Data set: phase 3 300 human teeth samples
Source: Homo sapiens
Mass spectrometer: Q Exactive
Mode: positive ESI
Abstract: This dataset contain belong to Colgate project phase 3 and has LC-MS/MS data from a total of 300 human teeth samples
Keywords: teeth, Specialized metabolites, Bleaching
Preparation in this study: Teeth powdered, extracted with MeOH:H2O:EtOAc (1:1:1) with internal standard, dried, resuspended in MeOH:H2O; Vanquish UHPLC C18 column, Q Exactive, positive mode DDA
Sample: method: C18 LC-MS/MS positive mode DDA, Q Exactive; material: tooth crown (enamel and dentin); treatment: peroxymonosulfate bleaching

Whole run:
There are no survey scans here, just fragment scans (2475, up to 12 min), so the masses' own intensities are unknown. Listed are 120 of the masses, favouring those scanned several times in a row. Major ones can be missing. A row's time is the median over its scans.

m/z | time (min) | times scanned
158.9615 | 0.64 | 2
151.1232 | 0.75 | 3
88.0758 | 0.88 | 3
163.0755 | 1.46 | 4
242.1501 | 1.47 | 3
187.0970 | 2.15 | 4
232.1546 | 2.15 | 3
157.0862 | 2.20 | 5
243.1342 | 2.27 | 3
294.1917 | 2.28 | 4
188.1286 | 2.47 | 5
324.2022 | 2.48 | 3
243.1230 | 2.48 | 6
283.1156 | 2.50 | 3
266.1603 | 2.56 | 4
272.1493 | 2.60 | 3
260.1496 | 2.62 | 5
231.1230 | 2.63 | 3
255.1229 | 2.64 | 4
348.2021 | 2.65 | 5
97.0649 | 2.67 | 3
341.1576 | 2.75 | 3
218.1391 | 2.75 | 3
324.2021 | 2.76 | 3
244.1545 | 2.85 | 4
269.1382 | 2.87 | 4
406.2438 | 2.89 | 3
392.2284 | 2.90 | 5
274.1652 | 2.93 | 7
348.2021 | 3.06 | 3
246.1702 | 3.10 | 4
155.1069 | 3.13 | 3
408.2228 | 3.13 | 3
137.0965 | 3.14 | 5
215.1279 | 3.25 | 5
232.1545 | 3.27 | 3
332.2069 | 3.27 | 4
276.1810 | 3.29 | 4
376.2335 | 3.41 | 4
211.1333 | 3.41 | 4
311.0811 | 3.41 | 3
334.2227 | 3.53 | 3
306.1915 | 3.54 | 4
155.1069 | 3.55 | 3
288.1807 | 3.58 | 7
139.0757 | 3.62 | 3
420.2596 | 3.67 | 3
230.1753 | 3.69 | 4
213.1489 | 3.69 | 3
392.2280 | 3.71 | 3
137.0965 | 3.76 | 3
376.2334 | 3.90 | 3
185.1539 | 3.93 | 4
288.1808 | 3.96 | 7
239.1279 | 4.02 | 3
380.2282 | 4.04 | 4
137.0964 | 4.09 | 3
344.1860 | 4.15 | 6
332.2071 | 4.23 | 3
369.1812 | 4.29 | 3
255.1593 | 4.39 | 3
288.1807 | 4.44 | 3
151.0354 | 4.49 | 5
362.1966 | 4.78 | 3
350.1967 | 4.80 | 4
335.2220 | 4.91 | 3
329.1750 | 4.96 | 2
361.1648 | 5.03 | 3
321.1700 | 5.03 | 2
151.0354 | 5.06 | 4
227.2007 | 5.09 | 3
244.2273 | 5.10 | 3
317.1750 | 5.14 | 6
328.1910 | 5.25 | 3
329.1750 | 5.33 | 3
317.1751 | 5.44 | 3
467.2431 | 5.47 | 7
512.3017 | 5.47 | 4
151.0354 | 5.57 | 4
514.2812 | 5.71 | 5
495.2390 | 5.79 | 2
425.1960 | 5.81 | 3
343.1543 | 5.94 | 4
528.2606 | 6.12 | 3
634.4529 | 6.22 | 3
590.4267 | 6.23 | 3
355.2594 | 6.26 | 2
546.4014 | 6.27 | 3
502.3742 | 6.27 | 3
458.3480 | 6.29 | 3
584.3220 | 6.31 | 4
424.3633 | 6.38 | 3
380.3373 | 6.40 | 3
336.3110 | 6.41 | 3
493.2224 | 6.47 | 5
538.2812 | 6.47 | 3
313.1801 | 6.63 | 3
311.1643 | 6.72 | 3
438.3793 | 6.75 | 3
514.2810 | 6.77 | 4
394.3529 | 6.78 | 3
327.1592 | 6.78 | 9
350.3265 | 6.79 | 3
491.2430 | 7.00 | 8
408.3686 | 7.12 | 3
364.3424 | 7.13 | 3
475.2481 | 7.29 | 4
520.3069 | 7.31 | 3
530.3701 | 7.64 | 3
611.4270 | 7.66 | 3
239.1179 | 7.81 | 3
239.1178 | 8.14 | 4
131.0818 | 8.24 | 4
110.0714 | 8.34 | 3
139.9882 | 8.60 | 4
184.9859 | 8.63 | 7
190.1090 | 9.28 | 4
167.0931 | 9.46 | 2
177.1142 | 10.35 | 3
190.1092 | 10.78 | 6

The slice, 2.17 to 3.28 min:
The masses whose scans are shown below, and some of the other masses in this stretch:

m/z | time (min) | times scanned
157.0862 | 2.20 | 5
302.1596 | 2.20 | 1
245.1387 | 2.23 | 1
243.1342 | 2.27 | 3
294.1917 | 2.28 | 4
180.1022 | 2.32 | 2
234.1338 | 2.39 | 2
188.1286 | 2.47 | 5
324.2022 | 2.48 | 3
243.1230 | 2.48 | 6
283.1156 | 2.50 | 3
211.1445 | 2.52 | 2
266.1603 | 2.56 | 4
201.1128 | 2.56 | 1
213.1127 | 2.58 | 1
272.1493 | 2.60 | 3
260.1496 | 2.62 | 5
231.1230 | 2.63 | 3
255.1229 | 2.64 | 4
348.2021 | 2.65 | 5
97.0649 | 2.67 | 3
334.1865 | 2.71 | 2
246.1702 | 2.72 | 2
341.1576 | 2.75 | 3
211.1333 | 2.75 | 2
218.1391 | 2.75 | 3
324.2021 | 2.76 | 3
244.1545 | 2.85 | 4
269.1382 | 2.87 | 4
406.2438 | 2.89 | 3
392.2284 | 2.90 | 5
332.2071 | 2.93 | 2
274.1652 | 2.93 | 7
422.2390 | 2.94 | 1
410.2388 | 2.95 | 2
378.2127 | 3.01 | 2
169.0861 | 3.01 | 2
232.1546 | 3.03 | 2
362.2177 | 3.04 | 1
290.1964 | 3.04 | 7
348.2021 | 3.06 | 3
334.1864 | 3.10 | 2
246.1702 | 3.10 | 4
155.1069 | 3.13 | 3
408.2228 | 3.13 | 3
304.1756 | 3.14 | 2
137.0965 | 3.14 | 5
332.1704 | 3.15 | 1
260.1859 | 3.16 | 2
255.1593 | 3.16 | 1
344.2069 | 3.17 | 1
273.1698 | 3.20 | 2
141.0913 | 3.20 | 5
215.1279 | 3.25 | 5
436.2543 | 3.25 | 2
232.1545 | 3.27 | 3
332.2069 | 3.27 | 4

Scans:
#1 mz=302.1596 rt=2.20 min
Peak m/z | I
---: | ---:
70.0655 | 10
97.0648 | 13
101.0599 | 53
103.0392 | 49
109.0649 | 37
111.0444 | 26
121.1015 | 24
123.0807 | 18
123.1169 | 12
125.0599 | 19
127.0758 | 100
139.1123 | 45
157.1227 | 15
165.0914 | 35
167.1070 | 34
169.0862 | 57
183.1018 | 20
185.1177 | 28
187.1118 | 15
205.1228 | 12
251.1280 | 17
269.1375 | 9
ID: Best ion formula, uncertain: C14H24NO6+.
Peak formulas, by exact mass:
  97.0648 = C6H9O+
  101.0599 = C5H9O2+
  103.0392 = C4H7O3+
  109.0649 = C7H9O+
  111.0444 = C6H7O2+
  121.1015 = C9H13+
  123.1169 = C9H15+
  125.0599 = C7H9O2+
  127.0758 = C7H11O2+
  139.1123 = C9H15O+
  157.1227 = C9H17O2+
  165.0914 = C10H13O2+
  167.1070 = C10H15O2+
  169.0862 = C9H13O3+
  183.1018 = C10H15O3+
  185.1177 = C10H17O3+
  187.1118 = C13H15O+
  205.1228 = C13H17O2+

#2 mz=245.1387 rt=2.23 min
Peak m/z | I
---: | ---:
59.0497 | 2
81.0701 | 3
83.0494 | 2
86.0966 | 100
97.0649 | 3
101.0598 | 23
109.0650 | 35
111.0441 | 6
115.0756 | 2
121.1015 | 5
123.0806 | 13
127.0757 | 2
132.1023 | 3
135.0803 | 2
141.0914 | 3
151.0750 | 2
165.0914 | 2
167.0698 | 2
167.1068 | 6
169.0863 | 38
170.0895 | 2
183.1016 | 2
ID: Low-mass fragments fit 121.1015 C9H13+, 111.0441 C6H7O2+, 109.0650 C7H9O+, 101.0598 C5H9O2+, 86.0966 C5H12N+. Commonly read as 86.0966 (leucine or isoleucine immonium), though other structures fit.

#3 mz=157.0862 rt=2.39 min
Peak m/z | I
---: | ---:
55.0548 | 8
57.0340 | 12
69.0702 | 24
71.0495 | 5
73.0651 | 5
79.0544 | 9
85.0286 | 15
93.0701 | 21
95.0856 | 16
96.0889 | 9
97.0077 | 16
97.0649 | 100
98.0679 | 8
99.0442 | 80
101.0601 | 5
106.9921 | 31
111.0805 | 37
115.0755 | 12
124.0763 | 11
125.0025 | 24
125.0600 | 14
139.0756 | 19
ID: Composition C8H13O3+; not identified further.
Peak formulas, by exact mass:
  55.0548 = C4H7+
  57.0340 = C3H5O+
  69.0702 = C5H9+ (loss of C3H4O3)
  71.0495 = C4H7O+ (loss of C4H6O2)
  73.0651 = C4H9O+ (loss of C4H4O2)
  79.0544 = C6H7+ (loss of C2H6O3)
  85.0286 = C4H5O2+ (loss of C4H8O)
  93.0701 = C7H9+ (loss of CH2O2 + H2O)
  95.0856 = C7H11+ (loss of CH2O3)
  97.0649 = C6H9O+ (loss of C2H4O2)
  99.0442 = C5H7O2+ (loss of C3H6O)
  101.0601 = C5H9O2+ (loss of C3H4O)
  111.0805 = C7H11O+ (loss of CH2O2)
  115.0755 = C6H11O2+ (loss of C2H2O)
  125.0600 = C7H9O2+ (loss of CH4O)
  139.0756 = C8H11O2+ (loss of H2O)

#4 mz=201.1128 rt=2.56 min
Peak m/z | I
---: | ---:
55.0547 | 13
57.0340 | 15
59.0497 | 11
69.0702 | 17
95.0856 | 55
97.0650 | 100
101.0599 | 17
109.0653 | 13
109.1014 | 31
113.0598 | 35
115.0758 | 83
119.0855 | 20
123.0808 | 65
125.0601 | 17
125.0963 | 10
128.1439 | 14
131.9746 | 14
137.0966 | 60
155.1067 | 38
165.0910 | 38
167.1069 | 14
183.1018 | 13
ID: Composition C10H17O4+; not identified further.
Peak formulas, by exact mass:
  55.0547 = C4H7+
  57.0340 = C3H5O+
  59.0497 = C3H7O+
  69.0702 = C5H9+
  95.0856 = C7H11+
  97.0650 = C6H9O+
  101.0599 = C5H9O2+
  109.0653 = C7H9O+ (loss of C3H8O3)
  109.1014 = C8H13+ (loss of C2H4O4)
  113.0598 = C6H9O2+ (loss of C4H8O2)
  115.0758 = C6H11O2+ (loss of C4H6O2)
  119.0855 = C9H11+
  125.0601 = C7H9O2+ (loss of C3H8O2)
  125.0963 = C8H13O+ (loss of C2H4O3)
  137.0966 = C9H13O+ (loss of CH2O2 + H2O)
  155.1067 = C9H15O2+ (loss of CH2O2)
  165.0910 = C10H13O2+ (loss of 2 H2O)
  183.1018 = C10H15O3+ (loss of H2O)

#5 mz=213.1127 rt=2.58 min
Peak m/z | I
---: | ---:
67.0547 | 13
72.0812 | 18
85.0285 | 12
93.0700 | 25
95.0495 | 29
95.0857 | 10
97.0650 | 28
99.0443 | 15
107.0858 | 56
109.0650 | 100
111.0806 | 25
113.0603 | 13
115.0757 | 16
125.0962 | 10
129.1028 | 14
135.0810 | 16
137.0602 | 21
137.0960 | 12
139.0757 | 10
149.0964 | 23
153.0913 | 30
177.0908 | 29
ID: Precursor ion composition C11H17O4+; no structure assigned.
Peak formulas, by exact mass:
  67.0547 = C5H7+
  85.0285 = C4H5O2+
  93.0700 = C7H9+
  95.0495 = C6H7O+
  95.0857 = C7H11+
  97.0650 = C6H9O+
  99.0443 = C5H7O2+
  107.0858 = C8H11+
  109.0650 = C7H9O+
  111.0806 = C7H11O+
  113.0603 = C6H9O2+
  115.0757 = C6H11O2+ (loss of C5H6O2)
  125.0962 = C8H13O+ (loss of C3H4O3)
  135.0810 = C9H11O+ (loss of C2H6O3)
  137.0602 = C8H9O2+ (loss of C3H8O2)
  137.0960 = C9H13O+ (loss of C2H4O3)
  139.0757 = C8H11O2+ (loss of C3H6O2)
  149.0964 = C10H13O+ (loss of CH2O2 + H2O)
  153.0913 = C9H13O2+ (loss of C2H4O2)
  177.0908 = C11H13O2+ (loss of 2 H2O)

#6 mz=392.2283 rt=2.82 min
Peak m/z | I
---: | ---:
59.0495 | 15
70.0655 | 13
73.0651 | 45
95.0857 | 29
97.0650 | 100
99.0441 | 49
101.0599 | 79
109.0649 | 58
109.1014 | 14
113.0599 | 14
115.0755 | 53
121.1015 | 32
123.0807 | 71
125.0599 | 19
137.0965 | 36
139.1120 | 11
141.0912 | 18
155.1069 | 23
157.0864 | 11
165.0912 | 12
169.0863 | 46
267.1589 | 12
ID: Best ion formula, uncertain: C18H34NO8+.
Peak formulas, by exact mass:
  59.0495 = C3H7O+
  73.0651 = C4H9O+
  95.0857 = C7H11+
  97.0650 = C6H9O+
  99.0441 = C5H7O2+
  101.0599 = C5H9O2+
  109.0649 = C7H9O+
  109.1014 = C8H13+
  113.0599 = C6H9O2+
  115.0755 = C6H11O2+
  121.1015 = C9H13+
  125.0599 = C7H9O2+
  137.0965 = C9H13O+
  139.1120 = C9H15O+
  141.0912 = C8H13O2+
  155.1069 = C9H15O2+
  157.0864 = C8H13O3+
  165.0912 = C10H13O2+
  169.0863 = C9H13O3+
  267.1589 = C15H23O4+

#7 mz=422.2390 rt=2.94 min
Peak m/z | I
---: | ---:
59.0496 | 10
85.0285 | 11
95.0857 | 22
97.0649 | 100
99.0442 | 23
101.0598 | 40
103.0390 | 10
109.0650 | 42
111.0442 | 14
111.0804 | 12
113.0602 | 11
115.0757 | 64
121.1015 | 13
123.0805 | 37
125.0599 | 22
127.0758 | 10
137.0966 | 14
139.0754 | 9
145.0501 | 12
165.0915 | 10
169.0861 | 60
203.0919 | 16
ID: Likely formula C19H32O9 ([M+NH4]+, ion C19H36NO9+).
Peak formulas, by exact mass:
  59.0496 = C3H7O+
  85.0285 = C4H5O2+
  95.0857 = C7H11+
  97.0649 = C6H9O+
  99.0442 = C5H7O2+
  101.0598 = C5H9O2+
  103.0390 = C4H7O3+
  109.0650 = C7H9O+
  111.0442 = C6H7O2+
  111.0804 = C7H11O+
  113.0602 = C6H9O2+
  115.0757 = C6H11O2+
  121.1015 = C9H13+
  125.0599 = C7H9O2+
  127.0758 = C7H11O2+
  137.0966 = C9H13O+
  139.0754 = C8H11O2+
  145.0501 = C6H9O4+
  165.0915 = C10H13O2+
  169.0861 = C9H13O3+
  203.0919 = C9H15O5+

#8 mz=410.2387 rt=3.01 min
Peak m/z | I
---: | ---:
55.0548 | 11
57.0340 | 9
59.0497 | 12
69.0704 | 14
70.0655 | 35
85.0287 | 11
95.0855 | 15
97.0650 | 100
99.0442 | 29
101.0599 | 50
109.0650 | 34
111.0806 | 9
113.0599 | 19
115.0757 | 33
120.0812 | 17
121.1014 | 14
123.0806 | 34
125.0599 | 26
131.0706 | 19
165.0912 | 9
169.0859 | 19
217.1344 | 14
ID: Composition C18H36NO9+; not identified further.
Peak formulas, by exact mass:
  55.0548 = C4H7+
  57.0340 = C3H5O+
  59.0497 = C3H7O+
  69.0704 = C5H9+
  85.0287 = C4H5O2+
  95.0855 = C7H11+
  97.0650 = C6H9O+
  99.0442 = C5H7O2+
  101.0599 = C5H9O2+
  109.0650 = C7H9O+
  111.0806 = C7H11O+
  113.0599 = C6H9O2+
  115.0757 = C6H11O2+
  121.1014 = C9H13+
  125.0599 = C7H9O2+
  131.0706 = C6H11O3+
  165.0912 = C10H13O2+
  169.0859 = C9H13O3+

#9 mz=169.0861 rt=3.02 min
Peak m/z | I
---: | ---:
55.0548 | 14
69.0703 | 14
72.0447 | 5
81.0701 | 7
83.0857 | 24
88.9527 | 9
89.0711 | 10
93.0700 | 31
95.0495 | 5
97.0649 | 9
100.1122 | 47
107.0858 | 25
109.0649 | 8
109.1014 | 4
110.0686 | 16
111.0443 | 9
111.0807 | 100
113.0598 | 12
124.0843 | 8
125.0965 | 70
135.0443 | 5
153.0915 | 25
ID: Composition C9H13O3+; not identified further.
Peak formulas, by exact mass:
  55.0548 = C4H7+
  69.0703 = C5H9+
  81.0701 = C6H9+ (loss of C3H4O3)
  83.0857 = C6H11+ (loss of C3H2O3)
  93.0700 = C7H9+ (loss of C2H4O3)
  95.0495 = C6H7O+ (loss of C3H6O2)
  97.0649 = C6H9O+ (loss of C3H4O2)
  107.0858 = C8H11+ (loss of CH2O3)
  109.0649 = C7H9O+ (loss of C2H4O2)
  111.0443 = C6H7O2+ (loss of C3H6O)
  111.0807 = C7H11O+ (loss of C2H2O2)
  113.0598 = C6H9O2+ (loss of C3H4O)
  125.0965 = C8H13O+ (loss of CO2)
  135.0443 = C8H7O2+

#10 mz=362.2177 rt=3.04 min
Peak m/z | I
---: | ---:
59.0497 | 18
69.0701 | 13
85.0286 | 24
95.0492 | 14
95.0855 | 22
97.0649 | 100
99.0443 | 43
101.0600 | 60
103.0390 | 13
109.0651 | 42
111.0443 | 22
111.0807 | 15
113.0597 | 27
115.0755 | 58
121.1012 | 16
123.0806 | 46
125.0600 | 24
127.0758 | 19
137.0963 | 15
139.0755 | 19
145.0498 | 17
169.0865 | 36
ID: Best ion formula, uncertain: C17H32NO7+.
Peak formulas, by exact mass:
  59.0497 = C3H7O+
  69.0701 = C5H9+
  85.0286 = C4H5O2+
  95.0492 = C6H7O+
  95.0855 = C7H11+
  97.0649 = C6H9O+
  99.0443 = C5H7O2+
  101.0600 = C5H9O2+
  103.0390 = C4H7O3+
  109.0651 = C7H9O+
  111.0443 = C6H7O2+
  111.0807 = C7H11O+
  113.0597 = C6H9O2+
  115.0755 = C6H11O2+
  121.1012 = C9H13+
  125.0600 = C7H9O2+
  127.0758 = C7H11O2+
  137.0963 = C9H13O+
  139.0755 = C8H11O2+
  145.0498 = C6H9O4+
  169.0865 = C9H13O3+

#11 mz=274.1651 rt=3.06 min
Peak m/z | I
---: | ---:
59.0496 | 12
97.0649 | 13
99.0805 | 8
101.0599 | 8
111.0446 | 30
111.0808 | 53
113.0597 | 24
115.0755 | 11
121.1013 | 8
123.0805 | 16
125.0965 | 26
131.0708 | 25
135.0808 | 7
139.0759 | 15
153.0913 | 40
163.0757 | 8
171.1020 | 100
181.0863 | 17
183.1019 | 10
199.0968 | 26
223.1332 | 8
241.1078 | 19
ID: Likely formula C13H20O5 ([M+NH4]+, ion C13H24NO5+).
Peak formulas, by exact mass:
  59.0496 = C3H7O+
  97.0649 = C6H9O+
  99.0805 = C6H11O+
  101.0599 = C5H9O2+
  111.0446 = C6H7O2+
  111.0808 = C7H11O+
  113.0597 = C6H9O2+
  115.0755 = C6H11O2+
  121.1013 = C9H13+
  125.0965 = C8H13O+
  131.0708 = C6H11O3+
  135.0808 = C9H11O+
  139.0759 = C8H11O2+
  153.0913 = C9H13O2+
  163.0757 = C10H11O2+
  171.1020 = C9H15O3+
  181.0863 = C10H13O3+
  183.1019 = C10H15O3+ (loss of C3H9NO2)
  199.0968 = C10H15O4+ (loss of C3H9NO)

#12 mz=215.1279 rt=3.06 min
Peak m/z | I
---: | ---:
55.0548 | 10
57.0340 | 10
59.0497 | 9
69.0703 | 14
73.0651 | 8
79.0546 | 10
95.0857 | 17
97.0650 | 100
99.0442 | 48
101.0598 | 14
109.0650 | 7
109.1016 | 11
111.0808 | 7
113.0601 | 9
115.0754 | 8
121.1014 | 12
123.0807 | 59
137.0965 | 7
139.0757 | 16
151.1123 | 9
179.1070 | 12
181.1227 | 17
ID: Composition C11H19O4+; not identified further.
Peak formulas, by exact mass:
  55.0548 = C4H7+
  57.0340 = C3H5O+
  59.0497 = C3H7O+
  69.0703 = C5H9+
  73.0651 = C4H9O+
  79.0546 = C6H7+
  95.0857 = C7H11+
  97.0650 = C6H9O+
  99.0442 = C5H7O2+
  101.0598 = C5H9O2+
  109.0650 = C7H9O+
  109.1016 = C8H13+
  111.0808 = C7H11O+
  113.0601 = C6H9O2+
  115.0754 = C6H11O2+
  121.1014 = C9H13+ (loss of C2H6O4)
  137.0965 = C9H13O+ (loss of C2H6O3)
  139.0757 = C8H11O2+ (loss of C3H8O2)
  151.1123 = C10H15O+ (loss of CH2O2 + H2O)
  179.1070 = C11H15O2+ (loss of 2 H2O)

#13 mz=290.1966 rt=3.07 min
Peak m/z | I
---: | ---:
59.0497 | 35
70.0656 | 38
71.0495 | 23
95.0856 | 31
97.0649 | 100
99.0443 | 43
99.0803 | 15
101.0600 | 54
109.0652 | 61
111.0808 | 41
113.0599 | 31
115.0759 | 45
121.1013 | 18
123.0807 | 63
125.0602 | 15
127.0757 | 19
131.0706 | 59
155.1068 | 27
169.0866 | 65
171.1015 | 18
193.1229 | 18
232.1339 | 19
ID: Composition C14H28NO5+; not identified further.
Peak formulas, by exact mass:
  59.0497 = C3H7O+
  71.0495 = C4H7O+
  95.0856 = C7H11+
  97.0649 = C6H9O+
  99.0443 = C5H7O2+
  99.0803 = C6H11O+
  101.0600 = C5H9O2+
  109.0652 = C7H9O+
  111.0808 = C7H11O+
  113.0599 = C6H9O2+
  115.0759 = C6H11O2+
  121.1013 = C9H13+
  125.0602 = C7H9O2+
  127.0757 = C7H11O2+
  131.0706 = C6H11O3+
  155.1068 = C9H15O2+
  171.1015 = C9H15O3+
  193.1229 = C12H17O2+

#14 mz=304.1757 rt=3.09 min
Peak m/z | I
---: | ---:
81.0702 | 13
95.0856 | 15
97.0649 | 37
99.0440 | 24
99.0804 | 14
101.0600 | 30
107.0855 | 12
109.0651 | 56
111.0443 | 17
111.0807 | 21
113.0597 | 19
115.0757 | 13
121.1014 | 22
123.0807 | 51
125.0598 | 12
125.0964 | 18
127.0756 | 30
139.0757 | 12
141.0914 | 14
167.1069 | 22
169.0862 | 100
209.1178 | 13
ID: Composition C14H26NO6+; not identified further.
Peak formulas, by exact mass:
  81.0702 = C6H9+
  95.0856 = C7H11+
  97.0649 = C6H9O+
  99.0440 = C5H7O2+
  99.0804 = C6H11O+
  101.0600 = C5H9O2+
  107.0855 = C8H11+
  109.0651 = C7H9O+
  111.0443 = C6H7O2+
  111.0807 = C7H11O+
  113.0597 = C6H9O2+
  115.0757 = C6H11O2+
  121.1014 = C9H13+
  125.0598 = C7H9O2+
  125.0964 = C8H13O+
  127.0756 = C7H11O2+
  139.0757 = C8H11O2+
  141.0914 = C8H13O2+
  167.1069 = C10H15O2+
  169.0862 = C9H13O3+
  209.1178 = C12H17O3+

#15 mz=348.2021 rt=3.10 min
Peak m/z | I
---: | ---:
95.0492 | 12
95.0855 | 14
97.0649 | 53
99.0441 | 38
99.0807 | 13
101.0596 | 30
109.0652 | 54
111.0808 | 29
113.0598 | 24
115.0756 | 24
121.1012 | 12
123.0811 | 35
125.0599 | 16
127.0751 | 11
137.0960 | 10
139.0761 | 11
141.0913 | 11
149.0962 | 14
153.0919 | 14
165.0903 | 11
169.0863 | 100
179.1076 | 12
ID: Likely formula C16H26O7 ([M+NH4]+, ion C16H30NO7+).
Peak formulas, by exact mass:
  95.0492 = C6H7O+
  95.0855 = C7H11+
  97.0649 = C6H9O+
  99.0441 = C5H7O2+
  99.0807 = C6H11O+
  101.0596 = C5H9O2+
  109.0652 = C7H9O+
  111.0808 = C7H11O+
  113.0598 = C6H9O2+
  115.0756 = C6H11O2+
  121.1012 = C9H13+
  125.0599 = C7H9O2+
  127.0751 = C7H11O2+
  137.0960 = C9H13O+
  139.0761 = C8H11O2+
  141.0913 = C8H13O2+
  149.0962 = C10H13O+
  153.0919 = C9H13O2+
  169.0863 = C9H13O3+
  179.1076 = C11H15O2+

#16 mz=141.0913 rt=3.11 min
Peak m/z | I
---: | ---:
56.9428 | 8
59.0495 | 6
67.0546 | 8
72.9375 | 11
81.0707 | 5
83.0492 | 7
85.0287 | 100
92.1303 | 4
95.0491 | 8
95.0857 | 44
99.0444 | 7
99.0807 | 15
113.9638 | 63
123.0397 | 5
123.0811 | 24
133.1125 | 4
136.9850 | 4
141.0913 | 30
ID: Composition C8H13O2+; not identified further.
Peak formulas, by exact mass:
  59.0495 = C3H7O+ (loss of C5H6O)
  67.0546 = C5H7+ (loss of C3H6O2)
  81.0707 = C6H9+ (loss of C2H4O2)
  83.0492 = C5H7O+ (loss of C3H6O)
  85.0287 = C4H5O2+ (loss of C4H8)
  95.0491 = C6H7O+ (loss of C2H6O)
  95.0857 = C7H11+ (loss of CH2O2)
  99.0444 = C5H7O2+ (loss of C3H6)
  99.0807 = C6H11O+ (loss of C2H2O)
  141.0913 = C8H13O2+ precursor

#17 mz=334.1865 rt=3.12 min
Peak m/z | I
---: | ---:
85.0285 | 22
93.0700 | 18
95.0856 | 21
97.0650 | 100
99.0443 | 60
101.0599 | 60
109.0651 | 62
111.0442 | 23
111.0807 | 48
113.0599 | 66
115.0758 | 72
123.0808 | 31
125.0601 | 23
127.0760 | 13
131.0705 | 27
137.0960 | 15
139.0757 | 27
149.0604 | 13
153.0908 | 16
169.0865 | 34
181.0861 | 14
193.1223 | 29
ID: Composition C15H28NO7+; not identified further.
Peak formulas, by exact mass:
  85.0285 = C4H5O2+
  93.0700 = C7H9+
  95.0856 = C7H11+
  97.0650 = C6H9O+
  99.0443 = C5H7O2+
  101.0599 = C5H9O2+
  109.0651 = C7H9O+
  111.0442 = C6H7O2+
  111.0807 = C7H11O+
  113.0599 = C6H9O2+
  115.0758 = C6H11O2+
  125.0601 = C7H9O2+
  127.0760 = C7H11O2+
  131.0705 = C6H11O3+
  137.0960 = C9H13O+
  139.0757 = C8H11O2+
  149.0604 = C9H9O2+
  153.0908 = C9H13O2+
  169.0865 = C9H13O3+
  181.0861 = C10H13O3+
  193.1223 = C12H17O2+

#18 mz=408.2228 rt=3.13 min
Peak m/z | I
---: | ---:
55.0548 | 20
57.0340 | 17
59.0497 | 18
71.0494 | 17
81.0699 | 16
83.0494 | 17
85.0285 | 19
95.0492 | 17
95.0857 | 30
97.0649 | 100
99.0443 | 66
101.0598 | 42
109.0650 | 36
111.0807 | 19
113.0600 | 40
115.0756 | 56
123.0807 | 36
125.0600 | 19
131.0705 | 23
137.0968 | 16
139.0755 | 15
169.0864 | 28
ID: Likely formula C18H30O9 ([M+NH4]+, ion C18H34NO9+).
Peak formulas, by exact mass:
  55.0548 = C4H7+
  57.0340 = C3H5O+
  59.0497 = C3H7O+
  71.0494 = C4H7O+
  81.0699 = C6H9+
  83.0494 = C5H7O+
  85.0285 = C4H5O2+
  95.0492 = C6H7O+
  95.0857 = C7H11+
  97.0649 = C6H9O+
  99.0443 = C5H7O2+
  101.0598 = C5H9O2+
  109.0650 = C7H9O+
  111.0807 = C7H11O+
  113.0600 = C6H9O2+
  115.0756 = C6H11O2+
  125.0600 = C7H9O2+
  131.0705 = C6H11O3+
  137.0968 = C9H13O+
  139.0755 = C8H11O2+
  169.0864 = C9H13O3+

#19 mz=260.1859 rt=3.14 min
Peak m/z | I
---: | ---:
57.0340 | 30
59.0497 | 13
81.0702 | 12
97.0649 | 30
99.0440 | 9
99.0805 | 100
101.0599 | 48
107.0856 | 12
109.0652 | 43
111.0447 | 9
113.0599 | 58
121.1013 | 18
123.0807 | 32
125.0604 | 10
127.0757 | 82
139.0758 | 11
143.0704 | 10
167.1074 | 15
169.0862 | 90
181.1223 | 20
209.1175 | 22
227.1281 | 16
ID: Likely formula C13H22O4 ([M+NH4]+, ion C13H26NO4+).
Peak formulas, by exact mass:
  57.0340 = C3H5O+
  59.0497 = C3H7O+
  81.0702 = C6H9+
  97.0649 = C6H9O+
  99.0440 = C5H7O2+
  99.0805 = C6H11O+
  101.0599 = C5H9O2+
  107.0856 = C8H11+
  109.0652 = C7H9O+
  111.0447 = C6H7O2+
  113.0599 = C6H9O2+
  121.1013 = C9H13+
  125.0604 = C7H9O2+
  127.0757 = C7H11O2+
  139.0758 = C8H11O2+
  143.0704 = C7H11O3+
  167.1074 = C10H15O2+
  181.1223 = C11H17O2+

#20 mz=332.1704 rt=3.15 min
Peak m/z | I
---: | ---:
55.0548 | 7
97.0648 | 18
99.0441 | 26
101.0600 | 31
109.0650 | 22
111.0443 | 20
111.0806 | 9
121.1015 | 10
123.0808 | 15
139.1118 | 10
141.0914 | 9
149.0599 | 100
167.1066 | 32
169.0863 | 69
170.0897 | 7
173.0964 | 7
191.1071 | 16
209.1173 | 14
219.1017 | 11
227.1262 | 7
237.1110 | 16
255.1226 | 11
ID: Likely formula C15H22O7 ([M+NH4]+, ion C15H26NO7+).
Peak formulas, by exact mass:
  55.0548 = C4H7+
  97.0648 = C6H9O+
  99.0441 = C5H7O2+
  101.0600 = C5H9O2+
  109.0650 = C7H9O+
  111.0443 = C6H7O2+
  111.0806 = C7H11O+
  121.1015 = C9H13+
  139.1118 = C9H15O+
  141.0914 = C8H13O2+
  149.0599 = C9H9O2+
  167.1066 = C10H15O2+
  169.0863 = C9H13O3+
  173.0964 = C12H13O+
  191.1071 = C12H15O2+
  209.1173 = C12H17O3+
  219.1017 = C13H15O3+
  255.1226 = C13H19O5+ (loss of C2H7NO2)

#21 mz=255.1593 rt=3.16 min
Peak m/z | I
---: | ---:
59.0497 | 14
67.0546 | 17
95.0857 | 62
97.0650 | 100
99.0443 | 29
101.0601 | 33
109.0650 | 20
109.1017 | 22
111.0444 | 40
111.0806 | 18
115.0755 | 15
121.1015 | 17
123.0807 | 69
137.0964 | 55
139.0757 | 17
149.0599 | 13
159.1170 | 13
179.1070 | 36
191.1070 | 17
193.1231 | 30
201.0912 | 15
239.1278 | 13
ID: Composition C14H23O4+; not identified further.
Peak formulas, by exact mass:
  59.0497 = C3H7O+
  67.0546 = C5H7+
  95.0857 = C7H11+
  97.0650 = C6H9O+
  99.0443 = C5H7O2+
  101.0601 = C5H9O2+
  109.0650 = C7H9O+
  109.1017 = C8H13+
  111.0444 = C6H7O2+
  111.0806 = C7H11O+
  115.0755 = C6H11O2+
  121.1015 = C9H13+
  137.0964 = C9H13O+
  139.0757 = C8H11O2+
  159.1170 = C12H15+
  179.1070 = C11H15O2+ (loss of C3H8O2)
  191.1070 = C12H15O2+
  193.1231 = C12H17O2+ (loss of C2H6O2)
  239.1278 = C13H19O4+ (loss of CH4)

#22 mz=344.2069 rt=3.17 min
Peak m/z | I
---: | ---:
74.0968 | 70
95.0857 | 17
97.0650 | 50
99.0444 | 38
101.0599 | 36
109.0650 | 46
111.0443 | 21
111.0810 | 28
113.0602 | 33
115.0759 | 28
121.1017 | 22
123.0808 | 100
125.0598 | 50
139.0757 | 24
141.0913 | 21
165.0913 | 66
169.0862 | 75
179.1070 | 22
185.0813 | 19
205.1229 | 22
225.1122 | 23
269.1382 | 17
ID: Best ion formula, uncertain: C17H30NO6+.
Peak formulas, by exact mass:
  95.0857 = C7H11+
  97.0650 = C6H9O+
  99.0444 = C5H7O2+
  101.0599 = C5H9O2+
  109.0650 = C7H9O+
  111.0443 = C6H7O2+
  111.0810 = C7H11O+
  113.0602 = C6H9O2+
  115.0759 = C6H11O2+
  121.1017 = C9H13+
  125.0598 = C7H9O2+
  139.0757 = C8H11O2+
  141.0913 = C8H13O2+
  165.0913 = C10H13O2+
  169.0862 = C9H13O3+
  179.1070 = C11H15O2+
  185.0813 = C9H13O4+
  225.1122 = C12H17O4+
  269.1382 = C14H21O5+ (loss of C3H9NO)

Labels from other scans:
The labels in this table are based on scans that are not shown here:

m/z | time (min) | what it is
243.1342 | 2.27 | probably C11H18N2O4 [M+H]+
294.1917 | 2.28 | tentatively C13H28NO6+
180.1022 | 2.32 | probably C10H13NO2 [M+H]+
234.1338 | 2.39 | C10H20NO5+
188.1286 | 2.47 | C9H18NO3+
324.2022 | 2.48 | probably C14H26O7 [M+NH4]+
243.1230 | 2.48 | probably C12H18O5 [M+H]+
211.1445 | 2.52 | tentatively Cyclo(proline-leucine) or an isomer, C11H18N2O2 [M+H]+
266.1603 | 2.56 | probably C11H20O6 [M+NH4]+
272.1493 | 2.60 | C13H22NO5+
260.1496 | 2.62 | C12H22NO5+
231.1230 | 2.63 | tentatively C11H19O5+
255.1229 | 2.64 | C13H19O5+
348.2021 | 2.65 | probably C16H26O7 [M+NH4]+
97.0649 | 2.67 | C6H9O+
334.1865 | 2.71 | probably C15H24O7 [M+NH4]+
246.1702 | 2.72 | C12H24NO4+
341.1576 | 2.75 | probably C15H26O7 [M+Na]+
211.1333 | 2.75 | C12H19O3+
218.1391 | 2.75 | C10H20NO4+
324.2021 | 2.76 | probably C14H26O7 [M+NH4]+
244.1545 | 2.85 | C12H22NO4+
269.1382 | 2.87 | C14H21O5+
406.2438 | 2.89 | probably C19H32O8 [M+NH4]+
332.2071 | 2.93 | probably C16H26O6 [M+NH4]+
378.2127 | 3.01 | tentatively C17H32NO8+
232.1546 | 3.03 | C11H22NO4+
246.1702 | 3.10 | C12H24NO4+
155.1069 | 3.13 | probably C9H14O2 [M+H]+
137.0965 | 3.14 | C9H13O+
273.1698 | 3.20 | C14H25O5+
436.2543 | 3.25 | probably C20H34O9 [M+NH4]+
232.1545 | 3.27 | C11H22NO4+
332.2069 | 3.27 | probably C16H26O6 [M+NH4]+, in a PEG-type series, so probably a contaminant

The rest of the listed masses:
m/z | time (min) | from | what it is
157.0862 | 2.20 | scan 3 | C8H13O3+
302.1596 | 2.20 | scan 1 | tentatively C14H24NO6+
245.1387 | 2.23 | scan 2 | no label
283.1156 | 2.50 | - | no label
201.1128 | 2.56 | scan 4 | C10H17O4+
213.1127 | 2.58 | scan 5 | C11H17O4+
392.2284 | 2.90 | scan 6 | tentatively C18H34NO8+
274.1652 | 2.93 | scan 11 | probably C13H20O5 [M+NH4]+
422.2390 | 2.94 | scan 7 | probably C19H32O9 [M+NH4]+
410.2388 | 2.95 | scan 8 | C18H36NO9+
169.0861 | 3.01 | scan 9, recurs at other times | C9H13O3+ (perhaps background, or a peak's tail)
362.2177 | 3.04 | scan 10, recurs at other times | tentatively C17H32NO7+ (perhaps background, or a peak's tail)
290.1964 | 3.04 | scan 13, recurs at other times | C14H28NO5+ (perhaps background, or a peak's tail)
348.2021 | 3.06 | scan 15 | probably C16H26O7 [M+NH4]+
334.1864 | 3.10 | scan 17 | C15H28NO7+
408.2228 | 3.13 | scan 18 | probably C18H30O9 [M+NH4]+
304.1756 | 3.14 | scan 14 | C14H26NO6+
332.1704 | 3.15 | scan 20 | probably C15H22O7 [M+NH4]+
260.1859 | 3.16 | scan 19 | probably C13H22O4 [M+NH4]+
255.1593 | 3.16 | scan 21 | C14H23O4+
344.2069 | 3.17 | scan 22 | tentatively C17H30NO6+
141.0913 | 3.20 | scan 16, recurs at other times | C8H13O2+ (perhaps background, or a peak's tail)
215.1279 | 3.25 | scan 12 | C11H19O4+